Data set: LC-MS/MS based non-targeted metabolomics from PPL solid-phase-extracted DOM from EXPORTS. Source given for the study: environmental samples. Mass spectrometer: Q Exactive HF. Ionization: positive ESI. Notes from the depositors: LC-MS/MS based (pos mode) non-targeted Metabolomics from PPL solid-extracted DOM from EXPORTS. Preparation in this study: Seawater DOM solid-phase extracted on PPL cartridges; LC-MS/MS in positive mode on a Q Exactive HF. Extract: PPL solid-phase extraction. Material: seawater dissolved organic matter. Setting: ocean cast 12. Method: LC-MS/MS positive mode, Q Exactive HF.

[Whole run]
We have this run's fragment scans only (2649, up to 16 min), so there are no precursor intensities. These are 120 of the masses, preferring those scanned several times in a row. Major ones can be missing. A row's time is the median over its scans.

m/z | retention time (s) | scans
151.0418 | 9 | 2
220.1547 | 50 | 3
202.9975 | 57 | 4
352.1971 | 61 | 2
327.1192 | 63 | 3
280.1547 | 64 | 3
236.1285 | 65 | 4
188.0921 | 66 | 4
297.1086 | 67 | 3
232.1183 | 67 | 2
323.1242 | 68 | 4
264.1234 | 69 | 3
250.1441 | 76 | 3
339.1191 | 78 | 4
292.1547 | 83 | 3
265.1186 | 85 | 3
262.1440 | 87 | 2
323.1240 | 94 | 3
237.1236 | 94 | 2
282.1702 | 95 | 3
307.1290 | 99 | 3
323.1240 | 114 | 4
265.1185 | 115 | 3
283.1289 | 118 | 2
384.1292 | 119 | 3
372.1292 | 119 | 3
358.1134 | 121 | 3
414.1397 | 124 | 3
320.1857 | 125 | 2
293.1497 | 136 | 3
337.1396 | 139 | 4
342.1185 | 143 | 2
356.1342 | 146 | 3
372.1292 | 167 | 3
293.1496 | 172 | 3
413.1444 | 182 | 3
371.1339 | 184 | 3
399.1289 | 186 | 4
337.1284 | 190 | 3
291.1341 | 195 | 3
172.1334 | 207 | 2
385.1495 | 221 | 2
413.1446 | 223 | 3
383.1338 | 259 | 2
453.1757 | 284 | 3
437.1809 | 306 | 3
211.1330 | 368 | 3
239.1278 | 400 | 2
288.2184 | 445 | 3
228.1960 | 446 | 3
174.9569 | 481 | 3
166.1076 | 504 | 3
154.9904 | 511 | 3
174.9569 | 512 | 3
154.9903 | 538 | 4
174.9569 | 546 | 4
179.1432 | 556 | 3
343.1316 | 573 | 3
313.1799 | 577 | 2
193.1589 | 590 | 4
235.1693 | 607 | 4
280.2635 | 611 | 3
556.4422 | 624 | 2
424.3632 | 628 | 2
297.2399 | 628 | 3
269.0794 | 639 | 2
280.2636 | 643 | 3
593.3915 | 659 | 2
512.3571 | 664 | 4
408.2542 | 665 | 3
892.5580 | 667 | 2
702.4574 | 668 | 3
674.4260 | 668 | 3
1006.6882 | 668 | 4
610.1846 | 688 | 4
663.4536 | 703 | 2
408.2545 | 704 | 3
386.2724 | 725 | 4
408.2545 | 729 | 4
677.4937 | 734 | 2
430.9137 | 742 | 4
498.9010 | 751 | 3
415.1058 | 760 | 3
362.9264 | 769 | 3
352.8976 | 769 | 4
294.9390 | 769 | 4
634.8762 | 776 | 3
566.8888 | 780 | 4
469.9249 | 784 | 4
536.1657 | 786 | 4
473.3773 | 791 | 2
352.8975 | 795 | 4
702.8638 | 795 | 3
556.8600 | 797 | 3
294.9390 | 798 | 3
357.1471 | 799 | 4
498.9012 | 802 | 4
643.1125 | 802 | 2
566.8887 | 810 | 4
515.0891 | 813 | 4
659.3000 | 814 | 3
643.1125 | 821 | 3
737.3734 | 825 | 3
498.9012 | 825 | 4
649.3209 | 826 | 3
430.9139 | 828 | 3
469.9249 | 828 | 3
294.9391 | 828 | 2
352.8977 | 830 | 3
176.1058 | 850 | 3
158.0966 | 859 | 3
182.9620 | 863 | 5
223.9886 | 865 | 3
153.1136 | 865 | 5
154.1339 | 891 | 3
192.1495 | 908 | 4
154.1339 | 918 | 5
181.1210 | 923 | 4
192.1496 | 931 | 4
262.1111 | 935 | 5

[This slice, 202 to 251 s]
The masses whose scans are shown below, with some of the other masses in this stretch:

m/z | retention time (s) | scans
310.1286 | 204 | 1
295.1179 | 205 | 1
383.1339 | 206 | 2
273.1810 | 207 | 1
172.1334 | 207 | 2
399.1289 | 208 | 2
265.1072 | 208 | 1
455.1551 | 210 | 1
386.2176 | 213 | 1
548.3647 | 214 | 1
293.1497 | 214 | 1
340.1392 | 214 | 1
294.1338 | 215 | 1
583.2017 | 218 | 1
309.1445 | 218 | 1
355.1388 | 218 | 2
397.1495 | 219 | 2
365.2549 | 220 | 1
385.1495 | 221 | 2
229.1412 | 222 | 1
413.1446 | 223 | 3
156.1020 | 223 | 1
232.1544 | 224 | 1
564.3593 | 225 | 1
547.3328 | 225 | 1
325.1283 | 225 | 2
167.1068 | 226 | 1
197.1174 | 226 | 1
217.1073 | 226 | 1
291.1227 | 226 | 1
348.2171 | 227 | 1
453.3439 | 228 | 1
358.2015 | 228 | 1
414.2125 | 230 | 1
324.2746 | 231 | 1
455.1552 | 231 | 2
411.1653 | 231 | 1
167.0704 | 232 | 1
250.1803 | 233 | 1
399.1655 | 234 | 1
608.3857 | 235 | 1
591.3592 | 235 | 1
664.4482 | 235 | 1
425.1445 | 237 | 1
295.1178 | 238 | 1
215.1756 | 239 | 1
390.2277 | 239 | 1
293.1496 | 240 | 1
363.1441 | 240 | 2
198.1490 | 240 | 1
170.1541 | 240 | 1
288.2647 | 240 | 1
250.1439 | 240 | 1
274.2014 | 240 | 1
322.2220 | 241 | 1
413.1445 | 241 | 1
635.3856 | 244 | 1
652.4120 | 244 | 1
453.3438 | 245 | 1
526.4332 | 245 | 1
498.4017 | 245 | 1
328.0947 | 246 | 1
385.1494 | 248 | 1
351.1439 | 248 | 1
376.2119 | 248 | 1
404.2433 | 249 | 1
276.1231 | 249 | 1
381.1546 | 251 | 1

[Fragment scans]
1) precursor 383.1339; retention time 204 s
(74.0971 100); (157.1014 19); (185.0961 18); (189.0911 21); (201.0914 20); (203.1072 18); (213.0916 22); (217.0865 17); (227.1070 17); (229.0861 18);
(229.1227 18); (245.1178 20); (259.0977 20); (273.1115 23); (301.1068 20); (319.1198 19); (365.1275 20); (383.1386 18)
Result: C18H23O9+; most likely C18H22O9 as [M+H]+. No structure assigned.
Annotated peaks: 383.1386: C18H23O9+ precursor | 259.0977: C15H15O4+ | 245.1178: C15H17O3+ | 229.1227: C15H17O2+ | 229.0861: C14H13O3+ | 227.1070: C15H15O2+ | 217.0865: C13H13O3+ | 213.0916: C14H13O2+ | 203.1072: C13H15O2+ | 201.0914: C13H13O2+ | 189.0911: C12H13O2+ | 185.0961: C13H13O+ | 157.1014: C12H13+

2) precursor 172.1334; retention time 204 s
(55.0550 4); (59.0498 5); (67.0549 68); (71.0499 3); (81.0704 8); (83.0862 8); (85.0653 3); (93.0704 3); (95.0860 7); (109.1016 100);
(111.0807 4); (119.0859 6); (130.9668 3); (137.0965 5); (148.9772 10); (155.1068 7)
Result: C9H18NO2+; most likely C9H14O2 as [M+NH4]+. No structure assigned.
Annotated peaks: 155.1068: C9H15O2+ (NH3 lost) | 137.0965: C9H13O+ (H2O + NH3 lost) | 119.0859: C9H11+ (2 H2O + NH3 lost) | 111.0807: C7H11O+ (C2H7NO lost) | 109.1016: C8H13+ (CH5NO2 lost) | 95.0860: C7H11+ (C2H7NO2 lost) | 83.0862: C6H11+ (C3H7NO2 lost) | 81.0704: C6H9+ (C3H9NO2 lost) | 67.0549: C5H7+ | 59.0498: C3H7O+ | 55.0550: C4H7+

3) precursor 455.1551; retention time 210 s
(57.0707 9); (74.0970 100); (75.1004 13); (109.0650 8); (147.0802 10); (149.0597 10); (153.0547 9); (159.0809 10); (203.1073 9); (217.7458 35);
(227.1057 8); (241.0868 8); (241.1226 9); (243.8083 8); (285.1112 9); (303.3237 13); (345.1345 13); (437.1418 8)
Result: Ion formula probably C21H27O11+. Another ion of the same compound would help confirm this. Much of the strong signal is not assigned to this ion.

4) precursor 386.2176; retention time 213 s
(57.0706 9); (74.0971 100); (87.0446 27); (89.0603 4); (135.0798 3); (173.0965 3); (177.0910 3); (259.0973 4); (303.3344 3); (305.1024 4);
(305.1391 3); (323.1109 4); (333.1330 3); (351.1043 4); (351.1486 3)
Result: Ion formula probably C19H32NO7+.
Annotated peaks: 87.0446: C4H7O2+ | 57.0706: C4H9+

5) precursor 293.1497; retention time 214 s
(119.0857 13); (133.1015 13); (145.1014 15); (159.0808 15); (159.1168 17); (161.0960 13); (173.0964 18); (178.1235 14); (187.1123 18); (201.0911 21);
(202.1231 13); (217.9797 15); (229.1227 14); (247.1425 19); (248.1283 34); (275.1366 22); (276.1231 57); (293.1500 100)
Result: Ion formula probably C15H21N2O4+. A better scan would help confirm this.
Annotated peaks: 293.1500: C15H21N2O4+ precursor | 276.1231: C15H18NO4+ (NH3 lost) | 248.1283: C14H18NO3+ (CH3NO lost) | 202.1231: C13H16NO+ (C2H5NO3 lost) | 201.0911: C13H13O2+ (C2H8N2O2 lost) | 187.1123: C13H15O+ | 178.1235: C11H16NO+ | 173.0964: C12H13O+ | 161.0960: C11H13O+ | 159.1168: C12H15+ | 159.0808: C11H11O+ | 145.1014: C11H13+ | 133.1015: C10H13+ | 119.0857: C9H11+

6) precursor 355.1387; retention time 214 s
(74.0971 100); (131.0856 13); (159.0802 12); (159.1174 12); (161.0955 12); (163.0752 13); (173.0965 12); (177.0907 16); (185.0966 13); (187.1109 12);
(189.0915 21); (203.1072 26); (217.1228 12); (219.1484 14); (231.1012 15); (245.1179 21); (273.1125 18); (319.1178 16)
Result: C17H23O8+; most likely C17H22O8 as [M+H]+. No structure assigned.
Annotated peaks: 319.1178: C17H19O6+ (2 H2O lost) | 273.1125: C16H17O4+ | 245.1179: C15H17O3+ | 217.1228: C14H17O2+ | 203.1072: C13H15O2+ | 189.0915: C12H13O2+ | 185.0966: C13H13O+ | 177.0907: C11H13O2+ | 173.0965: C12H13O+ | 163.0752: C10H11O2+ | 159.1174: C12H15+ | 159.0802: C11H11O+ | 131.0856: C10H11+

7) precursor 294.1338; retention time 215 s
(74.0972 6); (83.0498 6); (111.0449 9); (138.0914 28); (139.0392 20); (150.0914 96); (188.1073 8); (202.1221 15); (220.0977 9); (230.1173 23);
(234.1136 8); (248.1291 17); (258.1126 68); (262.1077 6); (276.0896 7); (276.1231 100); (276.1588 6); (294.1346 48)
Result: C15H20NO5+; most likely C15H19NO5 as [M+H]+. No structure assigned.
Annotated peaks: 294.1346: C15H20NO5+ precursor | 276.1231: C15H18NO4+ (H2O lost) | 262.1077: C14H16NO4+ (CH4O lost) | 258.1126: C15H16NO3+ (2 H2O lost) | 248.1291: C14H18NO3+ (CH2O2 lost) | 234.1136: C13H16NO3+ (C2H4O2 lost) | 220.0977: C12H14NO3+ (C3H6O2 lost) | 188.1073: C12H14NO+ | 150.0914: C9H12NO+ | 139.0392: C7H7O3+ | 138.0914: C8H12NO+ | 111.0449: C6H7O2+ | 83.0498: C5H7O+ | 74.0972: C4H12N+

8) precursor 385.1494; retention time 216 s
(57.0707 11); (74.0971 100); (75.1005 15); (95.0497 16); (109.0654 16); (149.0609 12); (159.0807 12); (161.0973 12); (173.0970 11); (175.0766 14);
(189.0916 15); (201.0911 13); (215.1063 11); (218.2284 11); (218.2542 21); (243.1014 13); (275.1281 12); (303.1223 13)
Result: Ion formula probably C18H25O9+.
Annotated peaks: 275.1281: C16H19O4+ | 243.1014: C15H15O3+ | 201.0911: C13H13O2+ | 189.0916: C12H13O2+ | 175.0766: C11H11O2+ | 173.0970: C12H13O+ | 161.0973: C11H13O+ | 159.0807: C11H11O+ | 149.0609: C9H9O2+ | 109.0654: C7H9O+ | 95.0497: C6H7O+ | 57.0707: C4H9+

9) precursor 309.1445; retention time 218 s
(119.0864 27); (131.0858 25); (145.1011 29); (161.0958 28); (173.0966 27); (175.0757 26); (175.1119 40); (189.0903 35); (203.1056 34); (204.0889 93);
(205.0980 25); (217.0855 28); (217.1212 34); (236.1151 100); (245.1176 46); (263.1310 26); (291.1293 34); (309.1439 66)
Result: Ion formula probably C15H21N2O5+. Another ion of the same compound would help confirm this.
Annotated peaks: 309.1439: C15H21N2O5+ precursor | 205.0980: C11H13N2O2+ | 175.1119: C12H15O+ | 175.0757: C11H11O2+ | 173.0966: C12H13O+ | 161.0958: C11H13O+ | 145.1011: C11H13+ | 131.0858: C10H11+ | 119.0864: C9H11+

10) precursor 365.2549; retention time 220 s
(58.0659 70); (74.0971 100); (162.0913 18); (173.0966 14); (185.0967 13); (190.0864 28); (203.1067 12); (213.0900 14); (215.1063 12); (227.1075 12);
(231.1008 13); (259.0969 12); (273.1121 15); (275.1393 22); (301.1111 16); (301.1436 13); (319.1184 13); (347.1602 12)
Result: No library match. Formula: undetermined. By mass alone: 74.0971 C4H12N+.

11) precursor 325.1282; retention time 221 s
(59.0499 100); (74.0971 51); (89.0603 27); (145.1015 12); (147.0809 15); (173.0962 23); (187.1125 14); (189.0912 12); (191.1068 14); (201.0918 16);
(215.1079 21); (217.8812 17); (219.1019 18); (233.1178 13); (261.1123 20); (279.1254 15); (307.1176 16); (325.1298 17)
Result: C16H21O7+; most likely C16H20O7 as [M+H]+. No structure assigned.
Annotated peaks: 325.1298: C16H21O7+ precursor | 261.1123: C15H17O4+ (CH2O2 + H2O lost) | 233.1178: C14H17O3+ (C2H4O4 lost) | 219.1019: C13H15O3+ | 215.1079: C14H15O2+ | 201.0918: C13H13O2+ | 191.1068: C12H15O2+ | 189.0912: C12H13O2+ | 187.1125: C13H15O+ | 173.0962: C12H13O+ | 147.0809: C10H11O+ | 145.1015: C11H13+ | 89.0603: C4H9O2+ | 59.0499: C3H7O+

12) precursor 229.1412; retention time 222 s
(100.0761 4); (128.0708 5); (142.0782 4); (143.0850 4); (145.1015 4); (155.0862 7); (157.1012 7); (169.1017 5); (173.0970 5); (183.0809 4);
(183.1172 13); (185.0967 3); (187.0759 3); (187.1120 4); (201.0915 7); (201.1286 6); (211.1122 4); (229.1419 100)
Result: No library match. Formula: undetermined.

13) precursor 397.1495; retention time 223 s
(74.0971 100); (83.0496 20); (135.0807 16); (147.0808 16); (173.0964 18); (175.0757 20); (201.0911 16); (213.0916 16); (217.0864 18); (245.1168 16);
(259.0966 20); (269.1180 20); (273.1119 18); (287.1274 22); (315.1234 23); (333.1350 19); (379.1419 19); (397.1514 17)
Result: C19H25O9+; most likely C19H24O9 as [M+H]+. No structure assigned.
Annotated peaks: 397.1514: C19H25O9+ precursor | 333.1350: C18H21O6+ (CH2O2 + H2O lost) | 315.1234: C18H19O5+ | 269.1180: C17H17O3+ | 259.0966: C15H15O4+ | 217.0864: C13H13O3+ | 213.0916: C14H13O2+ | 201.0911: C13H13O2+ | 175.0757: C11H11O2+ | 173.0964: C12H13O+ | 147.0808: C10H11O+ | 135.0807: C9H11O+ | 83.0496: C5H7O+

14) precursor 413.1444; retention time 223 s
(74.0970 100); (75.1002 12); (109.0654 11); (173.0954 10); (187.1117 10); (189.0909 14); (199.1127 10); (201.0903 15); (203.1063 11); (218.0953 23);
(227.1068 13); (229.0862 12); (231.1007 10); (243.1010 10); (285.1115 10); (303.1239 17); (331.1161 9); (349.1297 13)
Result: Composition C19H25O10+; not identified further. A better scan would help confirm this.

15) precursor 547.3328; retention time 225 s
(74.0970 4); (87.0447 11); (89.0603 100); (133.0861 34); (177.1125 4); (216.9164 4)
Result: [M+H]+ of C24H50O13, probably dodecaethylene glycol, OCCOCCOCCOCCOCCOCCOCCOCCOCCOCCOCCOCCO.
Ranked candidates for C24H50O13 [M+H]+: dodecaethylene glycol, OCCOCCOCCOCCOCCOCCOCCOCCOCCOCCOCCOCCO (84%) | something else (16%)
Annotated peaks: 133.0861: C6H13O3+ (piece *CCOCCOCCO) | 89.0603: C4H9O2+ (piece *CCOCCO) | 87.0447: C4H7O2+

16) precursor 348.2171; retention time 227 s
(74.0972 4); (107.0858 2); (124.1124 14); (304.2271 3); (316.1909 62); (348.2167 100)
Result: C20H30NO4+; most likely C20H29NO4 as [M+H]+. No structure assigned.
Annotated peaks: 348.2167: C20H30NO4+ precursor | 316.1909: C19H26NO3+ (CH4O lost) | 124.1124: C8H14N+ | 74.0972: C4H12N+

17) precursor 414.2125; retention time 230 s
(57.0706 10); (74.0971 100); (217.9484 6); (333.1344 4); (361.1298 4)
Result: Ion formula probably C20H32NO8+. The call may need more than this one scan.
Annotated peaks: 333.1344: C18H21O6+ | 57.0706: C4H9+

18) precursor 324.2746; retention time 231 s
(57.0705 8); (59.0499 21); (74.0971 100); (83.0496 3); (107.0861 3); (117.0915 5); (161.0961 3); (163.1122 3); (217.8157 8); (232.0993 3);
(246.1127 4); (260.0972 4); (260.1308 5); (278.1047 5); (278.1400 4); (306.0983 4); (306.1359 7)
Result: Ion formula probably C16H38NO5+.
Annotated peaks: 117.0915: C6H13O2+ | 59.0499: C3H7O+ | 57.0705: C4H9+

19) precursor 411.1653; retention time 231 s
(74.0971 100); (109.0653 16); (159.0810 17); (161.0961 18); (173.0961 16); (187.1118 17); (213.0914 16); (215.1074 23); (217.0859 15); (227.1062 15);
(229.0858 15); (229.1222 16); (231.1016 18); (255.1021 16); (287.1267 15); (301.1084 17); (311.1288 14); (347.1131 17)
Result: C20H27O9+; most likely C20H26O9 as [M+H]+. No structure assigned.
Annotated peaks: 347.1131: C18H19O7+ | 311.1288: C19H19O4+ | 301.1084: C17H17O5+ | 231.1016: C14H15O3+ | 229.1222: C15H17O2+ | 229.0858: C14H13O3+ | 217.0859: C13H13O3+ | 215.1074: C14H15O2+ | 213.0914: C14H13O2+ | 187.1118: C13H15O+ | 173.0961: C12H13O+ | 161.0961: C11H13O+ | 159.0810: C11H11O+ | 109.0653: C7H9O+

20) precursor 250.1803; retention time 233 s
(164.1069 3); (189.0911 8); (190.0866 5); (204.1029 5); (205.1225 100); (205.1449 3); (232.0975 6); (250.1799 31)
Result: Composition C15H24NO2+; not identified further.
Annotated peaks: 250.1799: C15H24NO2+ precursor | 205.1225: C13H17O2+ (C2H7N lost)

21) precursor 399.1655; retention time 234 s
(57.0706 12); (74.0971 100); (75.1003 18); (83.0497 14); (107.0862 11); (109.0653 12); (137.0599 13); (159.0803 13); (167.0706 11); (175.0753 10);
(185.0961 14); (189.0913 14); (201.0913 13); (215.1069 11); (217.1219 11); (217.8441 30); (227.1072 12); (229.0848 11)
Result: Ion formula probably C19H27O9+. Another ion of the same compound would help confirm this.

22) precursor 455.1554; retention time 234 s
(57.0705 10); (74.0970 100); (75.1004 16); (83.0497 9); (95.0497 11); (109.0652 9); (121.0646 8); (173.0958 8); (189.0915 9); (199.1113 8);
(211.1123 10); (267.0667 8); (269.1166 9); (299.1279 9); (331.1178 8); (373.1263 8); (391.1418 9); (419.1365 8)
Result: Ion formula probably C21H27O11+. Another ion of the same compound would help confirm this. Much of the strong signal is not assigned to this ion.

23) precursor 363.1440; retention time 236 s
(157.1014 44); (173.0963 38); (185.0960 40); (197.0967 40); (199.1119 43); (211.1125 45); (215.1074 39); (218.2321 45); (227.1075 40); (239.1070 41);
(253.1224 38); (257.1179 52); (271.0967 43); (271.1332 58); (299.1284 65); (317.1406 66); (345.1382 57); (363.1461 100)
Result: C19H23O7+; most likely C19H22O7 as [M+H]+. No structure assigned.
Ranked candidates for C19H22O7 [M+H]+: Nagilactone C, CC(C)c1oc(=O)cc2c1C(O)C1OC(=O)C3(C)C(O)C4OC4C2(C)C13 (12%) | something else (88%)
Annotated peaks: 363.1461: C19H23O7+ precursor | 299.1284: C18H19O4+ (CH2O2 + H2O lost) | 271.1332: C17H19O3+ (C2H4O4 lost) | 271.0967: C16H15O4+ (C3H8O3 lost) | 257.1179: C16H17O3+ | 253.1224: C17H17O2+ | 239.1070: C16H15O2+ | 227.1075: C15H15O2+ | 215.1074: C14H15O2+ | 211.1125: C15H15O+ | 199.1119: C14H15O+ | 197.0967: C14H13O+ | 185.0960: C13H13O+ | 173.0963: C12H13O+ | 157.1014: C12H13+

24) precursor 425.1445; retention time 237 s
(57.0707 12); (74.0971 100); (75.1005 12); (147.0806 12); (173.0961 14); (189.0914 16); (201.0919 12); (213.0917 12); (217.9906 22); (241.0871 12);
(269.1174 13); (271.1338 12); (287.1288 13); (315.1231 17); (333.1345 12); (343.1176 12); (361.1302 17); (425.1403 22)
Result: Ion formula probably C20H25O10+.
Annotated peaks: 361.1302: C19H21O7+ (CH2O2 + H2O lost) | 333.1345: C18H21O6+ (C2H4O4 lost) | 315.1231: C18H19O5+ | 287.1288: C17H19O4+ | 271.1338: C17H19O3+ | 269.1174: C17H17O3+ | 241.0871: C15H13O3+ | 213.0917: C14H13O2+ | 201.0919: C13H13O2+ | 189.0914: C12H13O2+ | 173.0961: C12H13O+ | 147.0806: C10H11O+ | 57.0707: C4H9+

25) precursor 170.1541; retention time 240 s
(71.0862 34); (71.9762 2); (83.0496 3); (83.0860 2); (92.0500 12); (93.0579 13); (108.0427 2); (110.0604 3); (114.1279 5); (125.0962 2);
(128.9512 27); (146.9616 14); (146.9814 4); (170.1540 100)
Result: Composition C10H20NO+; not identified further. Possibly formed in the source.

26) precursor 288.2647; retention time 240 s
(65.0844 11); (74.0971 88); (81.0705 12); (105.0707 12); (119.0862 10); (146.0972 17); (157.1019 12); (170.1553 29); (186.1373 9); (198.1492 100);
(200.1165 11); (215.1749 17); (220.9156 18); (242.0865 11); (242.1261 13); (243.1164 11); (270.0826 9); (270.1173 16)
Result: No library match. Candidate ion formulas, none certain: C15H34N3O2+, score 0.08. By mass alone: 81.0705 C6H9+, 74.0971 C4H12N+.

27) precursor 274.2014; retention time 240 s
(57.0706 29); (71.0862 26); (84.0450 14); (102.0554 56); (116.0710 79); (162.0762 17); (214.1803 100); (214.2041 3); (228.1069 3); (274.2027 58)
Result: Composition C14H28NO4+; not identified further.
Annotated peaks: 274.2027: C14H28NO4+ precursor | 214.1803: C12H24NO2+ (C2H4O2 lost) | 162.0762: C6H12NO4+ | 116.0710: C5H10NO2+ | 102.0554: C4H8NO2+ | 84.0450: C4H6NO+ | 71.0862: C5H11+ | 57.0706: C4H9+

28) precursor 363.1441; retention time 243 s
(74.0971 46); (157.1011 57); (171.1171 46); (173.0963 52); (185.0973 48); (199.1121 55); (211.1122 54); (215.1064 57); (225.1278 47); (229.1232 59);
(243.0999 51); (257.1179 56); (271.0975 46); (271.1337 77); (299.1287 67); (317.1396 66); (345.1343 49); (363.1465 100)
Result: C19H23O7+; most likely C19H22O7 as [M+H]+. No structure assigned.
Ranked candidates for C19H22O7 [M+H]+: Nagilactone C, CC(C)c1oc(=O)cc2c1C(O)C1OC(=O)C3(C)C(O)C4OC4C2(C)C13 (28%) | something else (72%)
Annotated peaks: 363.1465: C19H23O7+ precursor | 345.1343: C19H21O6+ (H2O lost) | 317.1396: C18H21O5+ (CH2O2 lost) | 299.1287: C18H19O4+ (CH2O2 + H2O lost) | 271.1337: C17H19O3+ (C2H4O4 lost) | 271.0975: C16H15O4+ (C3H8O3 lost) | 257.1179: C16H17O3+ | 229.1232: C15H17O2+ | 225.1278: C16H17O+ | 211.1122: C15H15O+ | 199.1121: C14H15O+ | 185.0973: C13H13O+ | 173.0963: C12H13O+ | 171.1171: C13H15+ | 157.1011: C12H13+

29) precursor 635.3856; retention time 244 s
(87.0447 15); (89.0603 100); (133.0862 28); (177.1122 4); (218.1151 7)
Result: [M+H]+ of C28H58O15, probably HO-PEG14-OH, OCCOCCOCCOCCOCCOCCOCCOCCOCCOCCOCCOCCOCCOCCO.
Ranked candidates for C28H58O15 [M+H]+: HO-PEG14-OH, OCCOCCOCCOCCOCCOCCOCCOCCOCCOCCOCCOCCOCCOCCO (82%) | something else (18%)
Annotated peaks: 133.0862: C6H13O3+ (piece *CCOCCOCCO) | 89.0603: C4H9O2+ (piece *CCOCCO) | 87.0447: C4H7O2+

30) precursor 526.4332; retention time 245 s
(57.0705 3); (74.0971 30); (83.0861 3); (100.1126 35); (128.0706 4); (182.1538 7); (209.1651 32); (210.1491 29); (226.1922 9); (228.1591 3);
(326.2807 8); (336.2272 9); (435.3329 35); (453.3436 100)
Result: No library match. Formula: undetermined. By mass alone: 100.1126 C6H14N+, 74.0971 C4H12N+.

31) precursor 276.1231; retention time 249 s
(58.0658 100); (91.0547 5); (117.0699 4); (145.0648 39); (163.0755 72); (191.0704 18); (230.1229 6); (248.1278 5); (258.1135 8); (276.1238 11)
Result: Composition C15H18NO4+; not identified further.
Annotated peaks: 276.1238: C15H18NO4+ precursor | 258.1135: C15H16NO3+ (H2O lost) | 191.0704: C11H11O3+ (C4H7NO lost) | 163.0755: C10H11O2+ | 145.0648: C10H9O+ | 91.0547: C7H7+ | 58.0658: C3H8N+

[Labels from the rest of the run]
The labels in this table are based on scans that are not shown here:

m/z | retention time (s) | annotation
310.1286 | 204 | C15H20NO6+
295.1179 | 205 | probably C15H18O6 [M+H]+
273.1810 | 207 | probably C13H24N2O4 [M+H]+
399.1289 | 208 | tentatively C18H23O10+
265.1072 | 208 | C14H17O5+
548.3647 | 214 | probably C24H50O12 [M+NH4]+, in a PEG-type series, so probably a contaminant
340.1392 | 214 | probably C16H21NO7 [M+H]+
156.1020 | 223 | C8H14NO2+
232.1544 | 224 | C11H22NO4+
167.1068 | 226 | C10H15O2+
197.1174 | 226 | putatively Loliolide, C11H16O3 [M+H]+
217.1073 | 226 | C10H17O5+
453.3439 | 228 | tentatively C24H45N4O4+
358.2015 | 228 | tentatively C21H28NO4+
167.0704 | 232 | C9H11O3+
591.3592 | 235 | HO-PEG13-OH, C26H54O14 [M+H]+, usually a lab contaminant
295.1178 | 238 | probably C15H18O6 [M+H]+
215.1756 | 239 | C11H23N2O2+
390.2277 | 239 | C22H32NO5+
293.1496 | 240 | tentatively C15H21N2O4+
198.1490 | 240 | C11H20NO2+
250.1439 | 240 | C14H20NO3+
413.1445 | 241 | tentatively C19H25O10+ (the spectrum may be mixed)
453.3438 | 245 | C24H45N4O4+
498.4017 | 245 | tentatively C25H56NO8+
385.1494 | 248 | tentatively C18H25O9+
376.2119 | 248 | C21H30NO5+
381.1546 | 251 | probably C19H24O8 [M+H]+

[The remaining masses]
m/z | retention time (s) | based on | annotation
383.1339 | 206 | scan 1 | probably C18H22O9 [M+H]+
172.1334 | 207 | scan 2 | probably C9H14O2 [M+NH4]+
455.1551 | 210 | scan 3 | tentatively C21H27O11+ (the spectrum may be mixed)
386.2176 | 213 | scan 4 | tentatively C19H32NO7+
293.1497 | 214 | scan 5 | tentatively C15H21N2O4+
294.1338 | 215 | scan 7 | probably C15H19NO5 [M+H]+
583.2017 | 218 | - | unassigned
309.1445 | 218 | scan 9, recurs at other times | tentatively C15H21N2O5+ (perhaps background, or a peak's tail)
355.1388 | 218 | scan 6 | probably C17H22O8 [M+H]+
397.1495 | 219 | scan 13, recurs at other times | probably C19H24O9 [M+H]+ (perhaps background, or a peak's tail)
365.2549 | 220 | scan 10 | unassigned
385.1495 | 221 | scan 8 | tentatively C18H25O9+
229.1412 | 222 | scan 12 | unassigned
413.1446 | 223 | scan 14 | probably C19H25O10+
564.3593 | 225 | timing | probably [M+NH4]+ of the molecule that gives 547.3328 (likely dodecaethylene glycol), usually a lab contaminant
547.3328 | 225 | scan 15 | likely dodecaethylene glycol, C24H50O13 [M+H]+, usually a lab contaminant
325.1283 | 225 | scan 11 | probably C16H20O7 [M+H]+
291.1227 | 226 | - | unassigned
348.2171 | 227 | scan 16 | probably C20H29NO4 [M+H]+
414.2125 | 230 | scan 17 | tentatively C20H32NO8+
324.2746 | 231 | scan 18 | tentatively C16H38NO5+
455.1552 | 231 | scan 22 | tentatively C21H27O11+ (the spectrum may be mixed)
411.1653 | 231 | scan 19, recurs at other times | probably C20H26O9 [M+H]+ (perhaps background, or a peak's tail)
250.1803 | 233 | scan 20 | C15H24NO2+
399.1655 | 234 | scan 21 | tentatively C19H27O9+
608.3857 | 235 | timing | probably [M+NH4]+ of the molecule that gives 591.3592 (HO-PEG13-OH), usually a lab contaminant
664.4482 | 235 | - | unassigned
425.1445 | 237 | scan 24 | tentatively C20H25O10+
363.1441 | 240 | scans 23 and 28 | probably C19H22O7 [M+H]+
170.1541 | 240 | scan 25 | probably C10H20NO+
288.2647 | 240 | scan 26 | unassigned
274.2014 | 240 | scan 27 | C14H28NO4+
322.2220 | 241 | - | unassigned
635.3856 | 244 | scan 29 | likely HO-PEG14-OH, C28H58O15 [M+H]+, usually a lab contaminant
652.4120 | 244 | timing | probably [M+NH4]+ of the molecule that gives 635.3856 (likely HO-PEG14-OH), usually a lab contaminant
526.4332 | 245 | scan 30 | unassigned
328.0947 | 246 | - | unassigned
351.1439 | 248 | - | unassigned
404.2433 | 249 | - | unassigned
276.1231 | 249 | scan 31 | C15H18NO4+

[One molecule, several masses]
- At 225 s, 2 masses probably come from one molecule, likely dodecaethylene glycol (C24H50O13), usually a lab contaminant: 547.3328 [M+H]+ and 564.3593 [M+NH4]+.
- At 235 s, 2 masses probably come from one molecule, HO-PEG13-OH (C26H54O14), usually a lab contaminant: 591.3592 [M+H]+ and 608.3857 [M+NH4]+.
- At 244 s, 2 masses probably come from one molecule, likely HO-PEG14-OH (C28H58O15), usually a lab contaminant: 635.3856 [M+H]+ and 652.4120 [M+NH4]+.